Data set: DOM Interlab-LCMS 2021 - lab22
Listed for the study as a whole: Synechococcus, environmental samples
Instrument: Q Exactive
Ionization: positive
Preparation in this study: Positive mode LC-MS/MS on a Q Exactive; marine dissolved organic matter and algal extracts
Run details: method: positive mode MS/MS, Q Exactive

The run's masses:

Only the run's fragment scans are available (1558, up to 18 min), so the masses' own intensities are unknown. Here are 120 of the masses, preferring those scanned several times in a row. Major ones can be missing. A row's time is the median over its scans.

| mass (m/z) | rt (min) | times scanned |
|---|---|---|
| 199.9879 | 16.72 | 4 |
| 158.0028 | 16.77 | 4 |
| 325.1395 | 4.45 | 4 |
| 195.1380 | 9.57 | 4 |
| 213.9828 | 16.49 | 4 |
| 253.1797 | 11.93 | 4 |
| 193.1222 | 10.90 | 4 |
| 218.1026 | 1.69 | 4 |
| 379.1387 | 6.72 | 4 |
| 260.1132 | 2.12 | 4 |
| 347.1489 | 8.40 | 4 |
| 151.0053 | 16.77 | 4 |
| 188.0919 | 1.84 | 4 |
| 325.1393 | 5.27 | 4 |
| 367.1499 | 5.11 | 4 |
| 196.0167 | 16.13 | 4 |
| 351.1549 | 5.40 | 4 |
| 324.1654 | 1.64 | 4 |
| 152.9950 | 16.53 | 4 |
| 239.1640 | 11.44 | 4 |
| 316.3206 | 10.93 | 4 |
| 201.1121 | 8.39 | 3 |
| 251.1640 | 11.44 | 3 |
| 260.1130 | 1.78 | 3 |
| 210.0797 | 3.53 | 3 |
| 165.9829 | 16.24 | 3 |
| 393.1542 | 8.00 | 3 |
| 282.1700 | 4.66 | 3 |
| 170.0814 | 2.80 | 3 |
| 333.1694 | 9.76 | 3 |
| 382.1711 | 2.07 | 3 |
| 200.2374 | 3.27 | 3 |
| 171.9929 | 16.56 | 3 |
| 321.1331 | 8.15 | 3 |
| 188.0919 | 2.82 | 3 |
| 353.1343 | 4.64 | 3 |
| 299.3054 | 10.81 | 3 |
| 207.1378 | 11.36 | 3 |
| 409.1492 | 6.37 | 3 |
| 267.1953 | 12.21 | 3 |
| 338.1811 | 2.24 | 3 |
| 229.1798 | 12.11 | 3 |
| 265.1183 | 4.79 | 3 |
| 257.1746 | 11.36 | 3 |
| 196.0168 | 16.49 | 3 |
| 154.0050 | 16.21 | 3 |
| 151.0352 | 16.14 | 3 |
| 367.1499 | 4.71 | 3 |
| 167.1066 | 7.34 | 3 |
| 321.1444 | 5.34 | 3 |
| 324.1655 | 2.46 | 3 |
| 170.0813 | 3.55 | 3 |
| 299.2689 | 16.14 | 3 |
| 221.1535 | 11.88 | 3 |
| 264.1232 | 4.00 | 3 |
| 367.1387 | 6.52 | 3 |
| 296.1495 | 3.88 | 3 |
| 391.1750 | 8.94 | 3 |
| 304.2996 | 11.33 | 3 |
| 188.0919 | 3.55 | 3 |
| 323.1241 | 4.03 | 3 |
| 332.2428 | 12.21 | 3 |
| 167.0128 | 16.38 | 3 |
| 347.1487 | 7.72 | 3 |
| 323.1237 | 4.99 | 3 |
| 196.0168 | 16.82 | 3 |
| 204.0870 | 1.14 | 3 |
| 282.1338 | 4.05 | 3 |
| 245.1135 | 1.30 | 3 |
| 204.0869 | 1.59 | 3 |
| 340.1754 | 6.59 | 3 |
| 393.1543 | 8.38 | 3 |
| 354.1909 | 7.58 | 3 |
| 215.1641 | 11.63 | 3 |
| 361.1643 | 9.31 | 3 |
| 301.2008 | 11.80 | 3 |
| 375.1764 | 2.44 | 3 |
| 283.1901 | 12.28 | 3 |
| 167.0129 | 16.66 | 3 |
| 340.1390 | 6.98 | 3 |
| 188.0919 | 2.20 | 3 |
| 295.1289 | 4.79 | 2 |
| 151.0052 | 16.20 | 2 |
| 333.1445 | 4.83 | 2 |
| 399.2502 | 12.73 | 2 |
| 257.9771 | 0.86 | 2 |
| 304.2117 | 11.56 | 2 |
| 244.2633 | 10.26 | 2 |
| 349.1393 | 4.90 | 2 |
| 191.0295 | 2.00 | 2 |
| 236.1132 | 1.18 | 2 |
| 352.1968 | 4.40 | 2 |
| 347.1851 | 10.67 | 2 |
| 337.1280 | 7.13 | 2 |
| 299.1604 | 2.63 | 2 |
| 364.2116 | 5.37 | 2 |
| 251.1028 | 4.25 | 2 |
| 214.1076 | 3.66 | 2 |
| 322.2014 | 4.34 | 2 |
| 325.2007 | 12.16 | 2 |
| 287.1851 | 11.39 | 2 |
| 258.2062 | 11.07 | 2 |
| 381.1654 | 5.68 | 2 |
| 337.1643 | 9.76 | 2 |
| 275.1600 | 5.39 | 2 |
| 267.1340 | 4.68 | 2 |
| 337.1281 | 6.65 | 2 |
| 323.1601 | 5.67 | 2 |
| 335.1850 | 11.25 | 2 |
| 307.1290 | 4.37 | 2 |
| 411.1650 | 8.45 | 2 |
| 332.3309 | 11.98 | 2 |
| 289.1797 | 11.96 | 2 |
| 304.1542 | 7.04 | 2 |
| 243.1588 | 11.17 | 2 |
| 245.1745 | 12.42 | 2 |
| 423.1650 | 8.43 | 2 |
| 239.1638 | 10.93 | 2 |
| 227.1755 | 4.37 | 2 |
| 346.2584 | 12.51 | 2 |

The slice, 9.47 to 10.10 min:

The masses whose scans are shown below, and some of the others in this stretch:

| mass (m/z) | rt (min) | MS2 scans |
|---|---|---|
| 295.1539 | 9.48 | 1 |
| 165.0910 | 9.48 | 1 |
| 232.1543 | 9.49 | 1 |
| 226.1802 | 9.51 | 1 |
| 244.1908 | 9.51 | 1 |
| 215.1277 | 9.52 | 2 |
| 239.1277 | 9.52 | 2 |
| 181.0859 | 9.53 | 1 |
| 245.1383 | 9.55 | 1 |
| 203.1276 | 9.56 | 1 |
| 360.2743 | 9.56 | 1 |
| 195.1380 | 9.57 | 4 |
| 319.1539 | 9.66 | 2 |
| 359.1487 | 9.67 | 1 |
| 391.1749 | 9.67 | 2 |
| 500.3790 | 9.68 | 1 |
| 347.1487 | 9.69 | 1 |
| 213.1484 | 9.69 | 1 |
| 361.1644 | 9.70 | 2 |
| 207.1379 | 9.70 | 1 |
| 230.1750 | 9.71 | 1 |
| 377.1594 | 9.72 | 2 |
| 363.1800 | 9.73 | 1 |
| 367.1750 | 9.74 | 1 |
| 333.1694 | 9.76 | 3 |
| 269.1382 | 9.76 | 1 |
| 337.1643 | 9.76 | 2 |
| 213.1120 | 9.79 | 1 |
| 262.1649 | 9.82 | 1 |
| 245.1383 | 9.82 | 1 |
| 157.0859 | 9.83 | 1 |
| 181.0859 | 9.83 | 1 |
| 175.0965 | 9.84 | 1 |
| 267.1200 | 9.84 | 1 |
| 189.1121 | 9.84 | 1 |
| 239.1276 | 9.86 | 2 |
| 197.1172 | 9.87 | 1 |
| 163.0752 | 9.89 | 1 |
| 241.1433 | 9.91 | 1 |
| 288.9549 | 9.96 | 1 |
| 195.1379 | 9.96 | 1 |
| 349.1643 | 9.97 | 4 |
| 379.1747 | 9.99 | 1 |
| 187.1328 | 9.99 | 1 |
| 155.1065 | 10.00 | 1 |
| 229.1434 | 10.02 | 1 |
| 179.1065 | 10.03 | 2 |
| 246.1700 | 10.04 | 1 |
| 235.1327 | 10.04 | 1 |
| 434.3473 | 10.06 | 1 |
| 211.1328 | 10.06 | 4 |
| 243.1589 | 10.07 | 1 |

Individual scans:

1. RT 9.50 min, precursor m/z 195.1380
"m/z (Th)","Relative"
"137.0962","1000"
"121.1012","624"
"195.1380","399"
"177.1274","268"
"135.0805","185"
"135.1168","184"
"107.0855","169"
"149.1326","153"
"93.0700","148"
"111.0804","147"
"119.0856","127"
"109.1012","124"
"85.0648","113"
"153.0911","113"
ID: Ion formula C12H19O2+; adduct and structure open.
Annotated peaks:
85.0648 C5H9O+
93.0700 C7H9+
107.0855 C8H11+
109.1012 C8H13+
111.0804 C7H11O+
119.0856 C9H11+
121.1012 C9H13+
135.0805 C9H11O+
135.1168 C10H15+
137.0962 C9H13O+
149.1326 C11H17+
153.0911 C9H13O2+
177.1274 C12H17O+
195.1380 C12H19O2+ (precursor)

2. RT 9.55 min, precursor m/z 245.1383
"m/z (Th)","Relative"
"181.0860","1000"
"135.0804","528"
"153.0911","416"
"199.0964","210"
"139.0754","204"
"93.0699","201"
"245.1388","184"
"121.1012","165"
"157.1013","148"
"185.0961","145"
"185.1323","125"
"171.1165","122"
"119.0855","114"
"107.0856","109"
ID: Likely formula C12H20O5 ([M+H]+, ion C12H21O5+).
Annotated peaks:
93.0699 C7H9+
107.0856 C8H11+
119.0855 C9H11+
121.1012 C9H13+
135.0804 C9H11O+
139.0754 C8H11O2+
153.0911 C9H13O2+
181.0860 C10H13O3+
199.0964 C10H15O4+
245.1388 C12H21O5+ (precursor)

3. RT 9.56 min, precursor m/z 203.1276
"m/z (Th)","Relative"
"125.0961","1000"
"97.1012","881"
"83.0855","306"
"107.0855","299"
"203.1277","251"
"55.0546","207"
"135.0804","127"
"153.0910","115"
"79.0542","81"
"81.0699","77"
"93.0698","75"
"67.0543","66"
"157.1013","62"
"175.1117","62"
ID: [M+H]+ of C10H18O4; a weak lead is COC(=O)CCCCCCCC(=O)O or something close to it.
Possible structures for C10H18O4 [M+H]+ (probability):
38% COC(=O)CCCCCCCC(=O)O
9% Sebacic acid, O=C(O)CCCCCCCCC(=O)O
53% something else
Annotated peaks:
55.0546 C4H7+
67.0543 C5H7+
79.0542 C6H7+
81.0699 C6H9+
83.0855 C6H11+
93.0698 C7H9+
97.1012 C7H13+
107.0855 C8H11+
125.0961 C8H13O+
135.0804 C9H11O+
153.0910 C9H13O2+
203.1277 C10H19O4+ (precursor)

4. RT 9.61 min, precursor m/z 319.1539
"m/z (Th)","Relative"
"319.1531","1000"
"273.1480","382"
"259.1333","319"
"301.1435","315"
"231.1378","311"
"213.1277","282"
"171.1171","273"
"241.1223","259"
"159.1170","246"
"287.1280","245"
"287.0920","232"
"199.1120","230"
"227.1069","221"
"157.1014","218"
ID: Ion formula C18H23O5+; adduct and structure open.
Annotated peaks:
157.1014 C12H13+
159.1170 C12H15+
171.1171 C13H15+
199.1120 C14H15O+
213.1277 C15H17O+
227.1069 C15H15O2+
231.1378 C15H19O2+
241.1223 C16H17O2+
259.1333 C16H19O3+
273.1480 C17H21O3+
287.1280 C17H19O4+
301.1435 C18H21O4+
319.1531 C18H23O5+ (precursor)

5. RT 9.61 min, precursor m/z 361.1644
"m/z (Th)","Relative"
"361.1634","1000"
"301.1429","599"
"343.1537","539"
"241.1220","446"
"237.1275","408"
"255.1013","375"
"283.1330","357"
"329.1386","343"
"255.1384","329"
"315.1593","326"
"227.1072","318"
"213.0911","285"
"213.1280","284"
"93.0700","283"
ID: Likely formula C20H24O6 ([M+H]+, ion C20H25O6+).
Annotated peaks:
93.0700 C7H9+
213.0911 C14H13O2+
213.1280 C15H17O+
227.1072 C15H15O2+
237.1275 C17H17O+
241.1220 C16H17O2+
255.1013 C16H15O3+
255.1384 C17H19O2+
283.1330 C18H19O3+
301.1429 C18H21O4+
315.1593 C19H23O4+
329.1386 C19H21O5+
343.1537 C20H23O5+
361.1634 C20H25O6+ (precursor)

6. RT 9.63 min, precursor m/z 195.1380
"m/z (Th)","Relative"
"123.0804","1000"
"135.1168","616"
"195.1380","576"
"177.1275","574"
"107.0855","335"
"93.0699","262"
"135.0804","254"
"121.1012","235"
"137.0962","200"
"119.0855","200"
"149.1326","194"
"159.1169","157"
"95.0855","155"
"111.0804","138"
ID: Ion formula C12H19O2+; adduct and structure open.
Annotated peaks:
93.0699 C7H9+
95.0855 C7H11+
107.0855 C8H11+
111.0804 C7H11O+
119.0855 C9H11+
121.1012 C9H13+
123.0804 C8H11O+
135.0804 C9H11O+
135.1168 C10H15+
137.0962 C9H13O+
149.1326 C11H17+
159.1169 C12H15+
177.1275 C12H17O+
195.1380 C12H19O2+ (precursor)

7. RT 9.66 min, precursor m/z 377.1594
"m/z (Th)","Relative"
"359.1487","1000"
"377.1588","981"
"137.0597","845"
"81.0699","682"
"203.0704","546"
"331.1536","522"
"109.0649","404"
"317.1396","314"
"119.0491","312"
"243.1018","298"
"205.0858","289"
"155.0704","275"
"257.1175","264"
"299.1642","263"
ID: Ion formula C20H25O7+; adduct and structure open.
Annotated peaks:
81.0699 C6H9+
109.0649 C7H9O+
119.0491 C8H7O+
137.0597 C8H9O2+
155.0704 C8H11O3+
203.0704 C12H11O3+
205.0858 C12H13O3+
243.1018 C15H15O3+
257.1175 C16H17O3+
299.1642 C19H23O3+
331.1536 C19H23O5+
359.1487 C20H23O6+
377.1588 C20H25O7+ (precursor)

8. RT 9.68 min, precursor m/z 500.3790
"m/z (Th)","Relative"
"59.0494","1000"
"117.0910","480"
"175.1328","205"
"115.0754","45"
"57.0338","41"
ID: [M+NH4]+ of C24H50O9, probably PPG (8), CC(O)COC(C)COC(C)COC(C)COC(C)COC(C)COC(C)COC(C)CO. Class: Organooxygen compounds.
Possible structures for C24H50O9 [M+NH4]+ (probability):
70% PPG (8), CC(O)COC(C)COC(C)COC(C)COC(C)COC(C)COC(C)COC(C)CO
6% CC(O)COC(C)COC(C)COC(C)COCC(C)OCC(C)OCC(C)OCC(C)O
24% something else
Annotated peaks:
57.0338 C3H5O+
59.0494 C3H7O+
115.0754 C6H11O2+
117.0910 C6H13O2+
175.1328 C9H19O3+

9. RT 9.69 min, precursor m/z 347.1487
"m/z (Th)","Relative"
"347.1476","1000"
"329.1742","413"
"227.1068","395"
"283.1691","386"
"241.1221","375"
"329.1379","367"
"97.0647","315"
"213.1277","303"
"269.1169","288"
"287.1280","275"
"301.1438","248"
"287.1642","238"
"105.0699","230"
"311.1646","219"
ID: Ion formula C19H23O6+; adduct and structure open.
Annotated peaks:
97.0647 C6H9O+
105.0699 C8H9+
213.1277 C15H17O+
227.1068 C15H15O2+
241.1221 C16H17O2+
269.1169 C17H17O3+
287.1280 C17H19O4+
301.1438 C18H21O4+
329.1379 C19H21O5+
347.1476 C19H23O6+ (precursor)

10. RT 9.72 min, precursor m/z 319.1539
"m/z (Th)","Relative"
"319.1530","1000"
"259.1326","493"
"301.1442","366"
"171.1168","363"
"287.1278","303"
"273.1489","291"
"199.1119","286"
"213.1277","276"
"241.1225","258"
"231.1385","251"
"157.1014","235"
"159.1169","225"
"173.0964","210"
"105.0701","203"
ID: Ion formula C18H23O5+; adduct and structure open.
Annotated peaks:
105.0701 C8H9+
157.1014 C12H13+
159.1169 C12H15+
171.1168 C13H15+
173.0964 C12H13O+
199.1119 C14H15O+
213.1277 C15H17O+
231.1385 C15H19O2+
241.1225 C16H17O2+
259.1326 C16H19O3+
273.1489 C17H21O3+
287.1278 C17H19O4+
301.1442 C18H21O4+
319.1530 C18H23O5+ (precursor)

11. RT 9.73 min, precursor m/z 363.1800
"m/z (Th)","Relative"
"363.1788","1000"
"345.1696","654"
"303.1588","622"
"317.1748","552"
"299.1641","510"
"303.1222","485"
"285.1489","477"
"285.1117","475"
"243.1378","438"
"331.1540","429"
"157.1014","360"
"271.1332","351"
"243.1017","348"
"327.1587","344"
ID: Likely formula C20H26O6 ([M+H]+, ion C20H27O6+).
Annotated peaks:
157.1014 C12H13+
243.1017 C15H15O3+
243.1378 C16H19O2+
271.1332 C17H19O3+
285.1117 C17H17O4+
285.1489 C18H21O3+
299.1641 C19H23O3+
303.1222 C17H19O5+
303.1588 C18H23O4+
317.1748 C19H25O4+
327.1587 C20H23O4+
331.1540 C19H23O5+
345.1696 C20H25O5+
363.1788 C20H27O6+ (precursor)

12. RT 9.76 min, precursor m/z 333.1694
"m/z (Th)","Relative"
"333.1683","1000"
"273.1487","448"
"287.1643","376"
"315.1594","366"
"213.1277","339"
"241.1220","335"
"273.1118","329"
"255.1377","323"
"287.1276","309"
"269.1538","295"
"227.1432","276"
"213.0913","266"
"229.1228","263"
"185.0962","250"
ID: Ion formula C19H25O5+; adduct and structure open.
Annotated peaks:
185.0962 C13H13O+
213.0913 C14H13O2+
213.1277 C15H17O+
227.1432 C16H19O+
229.1228 C15H17O2+
241.1220 C16H17O2+
255.1377 C17H19O2+
269.1538 C18H21O2+
273.1118 C16H17O4+
273.1487 C17H21O3+
287.1276 C17H19O4+
287.1643 C18H23O3+
315.1594 C19H23O4+
333.1683 C19H25O5+ (precursor)

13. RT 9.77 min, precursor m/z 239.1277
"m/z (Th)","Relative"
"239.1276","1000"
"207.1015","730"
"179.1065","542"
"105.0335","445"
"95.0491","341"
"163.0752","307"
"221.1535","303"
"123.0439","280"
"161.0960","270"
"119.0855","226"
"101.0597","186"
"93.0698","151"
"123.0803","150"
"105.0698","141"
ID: Level 3: related to the [M+H]+ ion of Methyl jasmonate, CCC=CCC1C(=O)CCC1CC(=O)OC, with +O -H2 (+13.9793 Da). That gives C13H18O4 ([M+H]+). The link is tentative.
Annotated peaks:
93.0698 C7H9+
95.0491 C6H7O+
105.0335 C7H5O+
105.0698 C8H9+
119.0855 C9H11+
123.0439 C7H7O2+
123.0803 C8H11O+
161.0960 C11H13O+
163.0752 C10H11O2+
179.1065 C11H15O2+
207.1015 C12H15O3+
239.1276 C13H19O4+ (precursor)

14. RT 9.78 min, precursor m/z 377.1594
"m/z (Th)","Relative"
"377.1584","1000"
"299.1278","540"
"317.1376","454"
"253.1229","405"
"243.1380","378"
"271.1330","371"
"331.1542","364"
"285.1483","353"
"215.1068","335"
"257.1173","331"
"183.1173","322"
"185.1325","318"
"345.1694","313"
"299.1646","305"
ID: Ion formula C20H25O7+; adduct and structure open.
Annotated peaks:
183.1173 C14H15+
185.1325 C14H17+
215.1068 C14H15O2+
243.1380 C16H19O2+
253.1229 C17H17O2+
257.1173 C16H17O3+
271.1330 C17H19O3+
285.1483 C18H21O3+
299.1278 C18H19O4+
299.1646 C19H23O3+
317.1376 C18H21O5+
331.1542 C19H23O5+
377.1584 C20H25O7+ (precursor)

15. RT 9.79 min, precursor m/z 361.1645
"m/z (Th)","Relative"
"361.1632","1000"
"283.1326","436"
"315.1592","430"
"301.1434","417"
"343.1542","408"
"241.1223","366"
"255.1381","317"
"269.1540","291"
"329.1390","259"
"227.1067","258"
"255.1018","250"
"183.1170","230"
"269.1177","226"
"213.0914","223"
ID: Likely formula C20H24O6 ([M+H]+, ion C20H25O6+).
Annotated peaks:
183.1170 C14H15+
213.0914 C14H13O2+
227.1067 C15H15O2+
241.1223 C16H17O2+
255.1018 C16H15O3+
255.1381 C17H19O2+
269.1177 C17H17O3+
269.1540 C18H21O2+
283.1326 C18H19O3+
301.1434 C18H21O4+
315.1592 C19H23O4+
329.1390 C19H21O5+
343.1542 C20H23O5+
361.1632 C20H25O6+ (precursor)

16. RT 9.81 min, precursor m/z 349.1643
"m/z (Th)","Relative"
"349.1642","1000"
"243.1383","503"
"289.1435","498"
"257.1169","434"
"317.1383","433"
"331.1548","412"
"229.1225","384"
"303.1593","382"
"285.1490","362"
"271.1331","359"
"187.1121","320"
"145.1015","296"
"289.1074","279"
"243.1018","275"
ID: Ion formula C19H25O6+; adduct and structure open.
Annotated peaks:
145.1015 C11H13+
187.1121 C13H15O+
229.1225 C15H17O2+
243.1018 C15H15O3+
243.1383 C16H19O2+
257.1169 C16H17O3+
271.1331 C17H19O3+
285.1490 C18H21O3+
289.1074 C16H17O5+
289.1435 C17H21O4+
303.1593 C18H23O4+
317.1383 C18H21O5+
331.1548 C19H23O5+
349.1642 C19H25O6+ (precursor)

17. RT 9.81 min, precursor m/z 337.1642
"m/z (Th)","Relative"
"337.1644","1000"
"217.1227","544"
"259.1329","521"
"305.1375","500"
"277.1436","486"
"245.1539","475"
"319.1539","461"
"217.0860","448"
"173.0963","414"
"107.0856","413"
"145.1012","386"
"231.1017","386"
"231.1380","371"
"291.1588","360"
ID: Ion formula C18H25O6+; adduct and structure open.
Annotated peaks:
107.0856 C8H11+
145.1012 C11H13+
173.0963 C12H13O+
217.0860 C13H13O3+
217.1227 C14H17O2+
231.1017 C14H15O3+
231.1380 C15H19O2+
245.1539 C16H21O2+
259.1329 C16H19O3+
277.1436 C16H21O4+
291.1588 C17H23O4+
305.1375 C17H21O5+
319.1539 C18H23O5+
337.1644 C18H25O6+ (precursor)

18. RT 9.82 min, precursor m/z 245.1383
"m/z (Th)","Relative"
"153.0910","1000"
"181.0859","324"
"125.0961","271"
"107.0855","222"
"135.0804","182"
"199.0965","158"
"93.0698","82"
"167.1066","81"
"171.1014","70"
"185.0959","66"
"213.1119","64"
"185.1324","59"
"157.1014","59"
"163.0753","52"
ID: Likely formula C12H20O5 ([M+H]+, ion C12H21O5+).
Annotated peaks:
93.0698 C7H9+
107.0855 C8H11+
125.0961 C8H13O+
135.0804 C9H11O+
153.0910 C9H13O2+
163.0753 C10H11O2+
167.1066 C10H15O2+
171.1014 C9H15O3+
181.0859 C10H13O3+
199.0965 C10H15O4+
213.1119 C11H17O4+

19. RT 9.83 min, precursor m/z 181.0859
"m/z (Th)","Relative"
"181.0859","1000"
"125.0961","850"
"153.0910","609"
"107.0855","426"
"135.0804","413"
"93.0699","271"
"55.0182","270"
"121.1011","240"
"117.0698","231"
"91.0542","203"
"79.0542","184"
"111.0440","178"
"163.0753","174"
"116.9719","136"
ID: Ion formula C10H13O3+; adduct and structure open.
Annotated peaks:
55.0182 C3H3O+
79.0542 C6H7+
91.0542 C7H7+
93.0699 C7H9+
107.0855 C8H11+
111.0440 C6H7O2+
117.0698 C9H9+
125.0961 C8H13O+
135.0804 C9H11O+
153.0910 C9H13O2+
163.0753 C10H11O2+
181.0859 C10H13O3+ (precursor)

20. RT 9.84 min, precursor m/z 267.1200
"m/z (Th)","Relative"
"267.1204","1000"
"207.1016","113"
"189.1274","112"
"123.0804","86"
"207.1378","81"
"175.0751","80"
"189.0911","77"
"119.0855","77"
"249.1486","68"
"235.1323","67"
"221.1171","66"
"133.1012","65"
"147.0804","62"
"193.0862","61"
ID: Comes out with scan 18, and together they fit one molecule, C12H20O5, as [M+H]+ there and [M+Na]+ here. So this ion is probably C12H20NaO5+.
Annotated peaks:
119.0855 C9H11+
123.0804 C8H11O+
133.1012 C10H13+
147.0804 C10H11O+
175.0751 C11H11O2+
189.0911 C12H13O2+
193.0862 C11H13O3+
207.1016 C12H15O3+
267.1204 C12H20NaO5+ (precursor)

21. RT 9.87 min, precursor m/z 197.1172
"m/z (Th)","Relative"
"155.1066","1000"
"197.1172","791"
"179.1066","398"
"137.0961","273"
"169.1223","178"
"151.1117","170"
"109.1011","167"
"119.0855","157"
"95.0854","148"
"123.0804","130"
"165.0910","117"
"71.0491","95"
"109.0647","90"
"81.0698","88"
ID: Ion formula C11H17O3+; adduct and structure open.
Annotated peaks:
71.0491 C4H7O+
81.0698 C6H9+
95.0854 C7H11+
109.0647 C7H9O+
109.1011 C8H13+
119.0855 C9H11+
123.0804 C8H11O+
137.0961 C9H13O+
151.1117 C10H15O+
155.1066 C9H15O2+
165.0910 C10H13O2+
169.1223 C10H17O2+
179.1066 C11H15O2+
197.1172 C11H17O3+ (precursor)

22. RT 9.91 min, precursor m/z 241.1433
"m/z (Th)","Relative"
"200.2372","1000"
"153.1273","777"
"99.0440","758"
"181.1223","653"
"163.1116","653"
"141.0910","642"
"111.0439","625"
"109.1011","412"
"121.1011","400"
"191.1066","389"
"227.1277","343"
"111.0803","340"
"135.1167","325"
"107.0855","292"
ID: Ion formula C13H21O4+; adduct and structure open.
Annotated peaks:
99.0440 C5H7O2+
107.0855 C8H11+
109.1011 C8H13+
111.0439 C6H7O2+
111.0803 C7H11O+
121.1011 C9H13+
135.1167 C10H15+
141.0910 C8H13O2+
153.1273 C10H17O+
163.1116 C11H15O+
181.1223 C11H17O2+
191.1066 C12H15O2+
227.1277 C12H19O4+

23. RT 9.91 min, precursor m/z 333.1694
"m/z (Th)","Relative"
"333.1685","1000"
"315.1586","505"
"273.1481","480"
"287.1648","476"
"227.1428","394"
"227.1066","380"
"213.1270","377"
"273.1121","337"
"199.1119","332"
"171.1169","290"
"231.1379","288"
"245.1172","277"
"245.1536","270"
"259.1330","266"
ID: Ion formula C19H25O5+; adduct and structure open.
Annotated peaks:
171.1169 C13H15+
199.1119 C14H15O+
213.1270 C15H17O+
227.1066 C15H15O2+
227.1428 C16H19O+
231.1379 C15H19O2+
245.1172 C15H17O3+
245.1536 C16H21O2+
259.1330 C16H19O3+
273.1121 C16H17O4+
273.1481 C17H21O3+
287.1648 C18H23O3+
315.1586 C19H23O4+
333.1685 C19H25O5+ (precursor)

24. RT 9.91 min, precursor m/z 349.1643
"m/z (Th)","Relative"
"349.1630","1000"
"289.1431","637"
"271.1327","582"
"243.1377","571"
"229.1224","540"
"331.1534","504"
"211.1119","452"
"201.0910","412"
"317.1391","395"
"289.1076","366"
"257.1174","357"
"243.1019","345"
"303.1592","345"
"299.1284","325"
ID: Ion formula C19H25O6+; adduct and structure open.
Annotated peaks:
201.0910 C13H13O2+
211.1119 C15H15O+
229.1224 C15H17O2+
243.1019 C15H15O3+
243.1377 C16H19O2+
257.1174 C16H17O3+
271.1327 C17H19O3+
289.1076 C16H17O5+
289.1431 C17H21O4+
299.1284 C18H19O4+
303.1592 C18H23O4+
317.1391 C18H21O5+
331.1534 C19H23O5+
349.1630 C19H25O6+ (precursor)

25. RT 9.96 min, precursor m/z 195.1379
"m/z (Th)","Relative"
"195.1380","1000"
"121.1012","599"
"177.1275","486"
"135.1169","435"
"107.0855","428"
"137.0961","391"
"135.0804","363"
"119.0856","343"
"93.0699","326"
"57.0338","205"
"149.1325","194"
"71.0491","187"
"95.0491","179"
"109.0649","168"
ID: Ion formula C12H19O2+; adduct and structure open.
Annotated peaks:
57.0338 C3H5O+
71.0491 C4H7O+
93.0699 C7H9+
95.0491 C6H7O+
107.0855 C8H11+
109.0649 C7H9O+
119.0856 C9H11+
121.1012 C9H13+
135.0804 C9H11O+
135.1169 C10H15+
137.0961 C9H13O+
149.1325 C11H17+
177.1275 C12H17O+
195.1380 C12H19O2+ (precursor)

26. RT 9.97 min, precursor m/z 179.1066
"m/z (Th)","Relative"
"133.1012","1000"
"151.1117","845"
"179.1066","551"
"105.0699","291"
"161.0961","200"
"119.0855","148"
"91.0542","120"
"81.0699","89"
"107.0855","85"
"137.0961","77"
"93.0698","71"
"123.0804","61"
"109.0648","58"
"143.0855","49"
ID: Ion formula C11H15O2+; adduct and structure open.
Annotated peaks:
81.0699 C6H9+
91.0542 C7H7+
93.0698 C7H9+
105.0699 C8H9+
107.0855 C8H11+
109.0648 C7H9O+
119.0855 C9H11+
123.0804 C8H11O+
133.1012 C10H13+
137.0961 C9H13O+
143.0855 C11H11+
151.1117 C10H15O+
161.0961 C11H13O+
179.1066 C11H15O2+ (precursor)

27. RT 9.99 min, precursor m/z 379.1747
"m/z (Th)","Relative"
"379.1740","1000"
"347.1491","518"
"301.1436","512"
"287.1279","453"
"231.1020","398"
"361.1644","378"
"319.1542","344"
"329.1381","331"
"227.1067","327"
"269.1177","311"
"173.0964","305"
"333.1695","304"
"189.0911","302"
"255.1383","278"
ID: Likely formula C20H26O7 ([M+H]+, ion C20H27O7+).
Annotated peaks:
173.0964 C12H13O+
189.0911 C12H13O2+
227.1067 C15H15O2+
231.1020 C14H15O3+
255.1383 C17H19O2+
269.1177 C17H17O3+
287.1279 C17H19O4+
301.1436 C18H21O4+
319.1542 C18H23O5+
329.1381 C19H21O5+
333.1695 C19H25O5+
347.1491 C19H23O6+
361.1644 C20H25O6+
379.1740 C20H27O7+ (precursor)

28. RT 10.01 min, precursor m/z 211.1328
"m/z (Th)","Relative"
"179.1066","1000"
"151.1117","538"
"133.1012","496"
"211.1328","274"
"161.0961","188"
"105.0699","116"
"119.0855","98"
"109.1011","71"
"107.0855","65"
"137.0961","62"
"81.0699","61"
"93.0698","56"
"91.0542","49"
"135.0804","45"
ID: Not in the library, but it fragments like Methyl jasmonate (CCC=CCC1C(=O)CCC1CC(=O)OC) offset by -14.0157 = -CH2. So [M+H]+ of C12H18O3. Reads as one CH2 fewer (demethylated form or lower homolog). Treat the relationship as a lead only.
Annotated peaks:
81.0699 C6H9+
91.0542 C7H7+
93.0698 C7H9+
105.0699 C8H9+
107.0855 C8H11+
109.1011 C8H13+
119.0855 C9H11+
133.1012 C10H13+
135.0804 C9H11O+
137.0961 C9H13O+
151.1117 C10H15O+
161.0961 C11H13O+
179.1066 C11H15O2+
211.1328 C12H19O3+ (precursor)

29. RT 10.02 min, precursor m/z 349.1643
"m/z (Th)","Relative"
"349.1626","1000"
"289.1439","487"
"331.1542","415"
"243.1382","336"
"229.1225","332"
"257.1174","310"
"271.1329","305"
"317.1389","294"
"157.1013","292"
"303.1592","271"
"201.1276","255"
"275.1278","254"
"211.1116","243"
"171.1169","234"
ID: Ion formula C19H25O6+; adduct and structure open.
Annotated peaks:
157.1013 C12H13+
171.1169 C13H15+
201.1276 C14H17O+
211.1116 C15H15O+
229.1225 C15H17O2+
243.1382 C16H19O2+
257.1174 C16H17O3+
271.1329 C17H19O3+
275.1278 C16H19O4+
289.1439 C17H21O4+
303.1592 C18H23O4+
317.1389 C18H21O5+
331.1542 C19H23O5+
349.1626 C19H25O6+ (precursor)

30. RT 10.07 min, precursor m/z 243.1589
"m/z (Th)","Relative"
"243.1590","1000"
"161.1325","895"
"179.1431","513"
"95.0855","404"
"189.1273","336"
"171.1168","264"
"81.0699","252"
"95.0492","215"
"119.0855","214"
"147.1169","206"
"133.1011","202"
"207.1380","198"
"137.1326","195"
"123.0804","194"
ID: Likely formula C13H22O4 ([M+H]+, ion C13H23O4+). Class: Fatty Acyls.
Annotated peaks:
81.0699 C6H9+
95.0492 C6H7O+
95.0855 C7H11+
119.0855 C9H11+
123.0804 C8H11O+
133.1011 C10H13+
137.1326 C10H17+
147.1169 C11H15+
161.1325 C12H17+
171.1168 C13H15+
179.1431 C12H19O+
189.1273 C13H17O+
207.1380 C13H19O2+
243.1590 C13H23O4+ (precursor)

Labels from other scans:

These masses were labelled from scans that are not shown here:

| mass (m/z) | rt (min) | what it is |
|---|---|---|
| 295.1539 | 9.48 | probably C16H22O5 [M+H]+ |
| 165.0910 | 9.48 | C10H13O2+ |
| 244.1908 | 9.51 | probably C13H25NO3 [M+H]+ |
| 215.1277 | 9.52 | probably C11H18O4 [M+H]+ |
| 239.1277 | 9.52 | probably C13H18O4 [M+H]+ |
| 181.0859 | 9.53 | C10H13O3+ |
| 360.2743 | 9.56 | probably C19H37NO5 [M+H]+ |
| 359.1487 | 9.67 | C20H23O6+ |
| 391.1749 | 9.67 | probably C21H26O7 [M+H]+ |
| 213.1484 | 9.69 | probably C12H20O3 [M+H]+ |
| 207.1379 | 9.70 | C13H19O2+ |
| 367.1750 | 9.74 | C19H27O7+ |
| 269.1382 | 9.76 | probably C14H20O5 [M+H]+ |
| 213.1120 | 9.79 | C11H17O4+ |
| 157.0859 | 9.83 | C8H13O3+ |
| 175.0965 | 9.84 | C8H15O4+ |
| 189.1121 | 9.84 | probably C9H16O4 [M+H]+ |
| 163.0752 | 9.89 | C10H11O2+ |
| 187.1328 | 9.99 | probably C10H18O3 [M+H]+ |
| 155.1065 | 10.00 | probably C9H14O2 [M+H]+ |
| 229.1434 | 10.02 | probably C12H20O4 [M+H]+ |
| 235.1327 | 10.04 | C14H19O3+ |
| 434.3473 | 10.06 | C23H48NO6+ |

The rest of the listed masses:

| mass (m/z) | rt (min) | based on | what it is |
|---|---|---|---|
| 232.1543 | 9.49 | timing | probably [M+NH4]+ of the molecule that gives 215.1277 (C11H18O4) |
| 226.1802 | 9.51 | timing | probably [M+H-H2O]+ of the molecule that gives 244.1908 (C13H25NO3) |
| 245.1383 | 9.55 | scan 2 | probably C12H20O5 [M+H]+ |
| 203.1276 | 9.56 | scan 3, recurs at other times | tentatively COC(=O)CCCCCCCC(=O)O or an isomer, C10H18O4 [M+H]+ (perhaps background, or a peak's tail) |
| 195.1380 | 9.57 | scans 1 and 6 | C12H19O2+ |
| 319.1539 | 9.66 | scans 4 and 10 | C18H23O5+ |
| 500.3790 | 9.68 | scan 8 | likely PPG (8), C24H50O9 [M+NH4]+, usually a lab contaminant |
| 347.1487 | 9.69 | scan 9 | C19H23O6+ |
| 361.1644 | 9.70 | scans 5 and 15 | probably C20H24O6 [M+H]+ |
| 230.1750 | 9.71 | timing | probably [M+NH4]+ of the molecule that gives 213.1484 (C12H20O3) |
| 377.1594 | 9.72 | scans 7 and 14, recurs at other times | C20H25O7+ (perhaps background, or a peak's tail) |
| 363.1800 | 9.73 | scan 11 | probably C20H26O6 [M+H]+ |
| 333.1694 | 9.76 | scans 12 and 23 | C19H25O5+ |
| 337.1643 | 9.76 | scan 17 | C18H25O6+ |
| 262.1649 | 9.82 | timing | probably [M+NH4]+ of the molecule that gives 245.1383 (C12H20O5) |
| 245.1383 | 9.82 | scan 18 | probably C12H20O5 [M+H]+ |
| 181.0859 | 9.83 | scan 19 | C10H13O3+ |
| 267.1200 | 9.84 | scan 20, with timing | probably [M+Na]+ of the molecule that gives 245.1383 (C12H20O5) |
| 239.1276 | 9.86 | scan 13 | probably C13H18O4 [M+H]+ |
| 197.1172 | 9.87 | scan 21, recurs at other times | C11H17O3+ (perhaps background, or a peak's tail) |
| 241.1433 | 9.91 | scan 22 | C13H21O4+ |
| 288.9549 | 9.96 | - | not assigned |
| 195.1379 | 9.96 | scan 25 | C12H19O2+ |
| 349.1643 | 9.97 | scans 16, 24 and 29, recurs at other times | C19H25O6+ (perhaps background, or a peak's tail) |
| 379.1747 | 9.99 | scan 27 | probably C20H26O7 [M+H]+ |
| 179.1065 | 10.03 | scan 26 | C11H15O2+ |
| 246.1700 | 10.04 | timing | probably [M+NH4]+ of the molecule that gives 229.1434 (C12H20O4) |
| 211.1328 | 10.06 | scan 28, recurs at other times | probably C12H18O3 [M+H]+ (perhaps background, or a peak's tail) |
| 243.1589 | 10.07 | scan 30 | probably C13H22O4 [M+H]+ |

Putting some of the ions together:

- At 9.51 min, 2 masses probably come from one molecule, C13H25NO3: 244.1908 [M+H]+ and 226.1802 [M+H-H2O]+.
- At 9.52 min, 2 masses probably come from one molecule, C11H18O4: 215.1277 [M+H]+ and 232.1543 [M+NH4]+.
- At 9.69 min, 2 masses probably come from one molecule, C12H20O3: 213.1484 [M+H]+ and 230.1750 [M+NH4]+.
- At 9.82 min, 3 masses probably come from one molecule, C12H20O5: 245.1383 [M+H]+, 267.1200 [M+Na]+ and 262.1649 [M+NH4]+.
- At 10.02 min, 2 masses probably come from one molecule, C12H20O4: 229.1434 [M+H]+ and 246.1700 [M+NH4]+.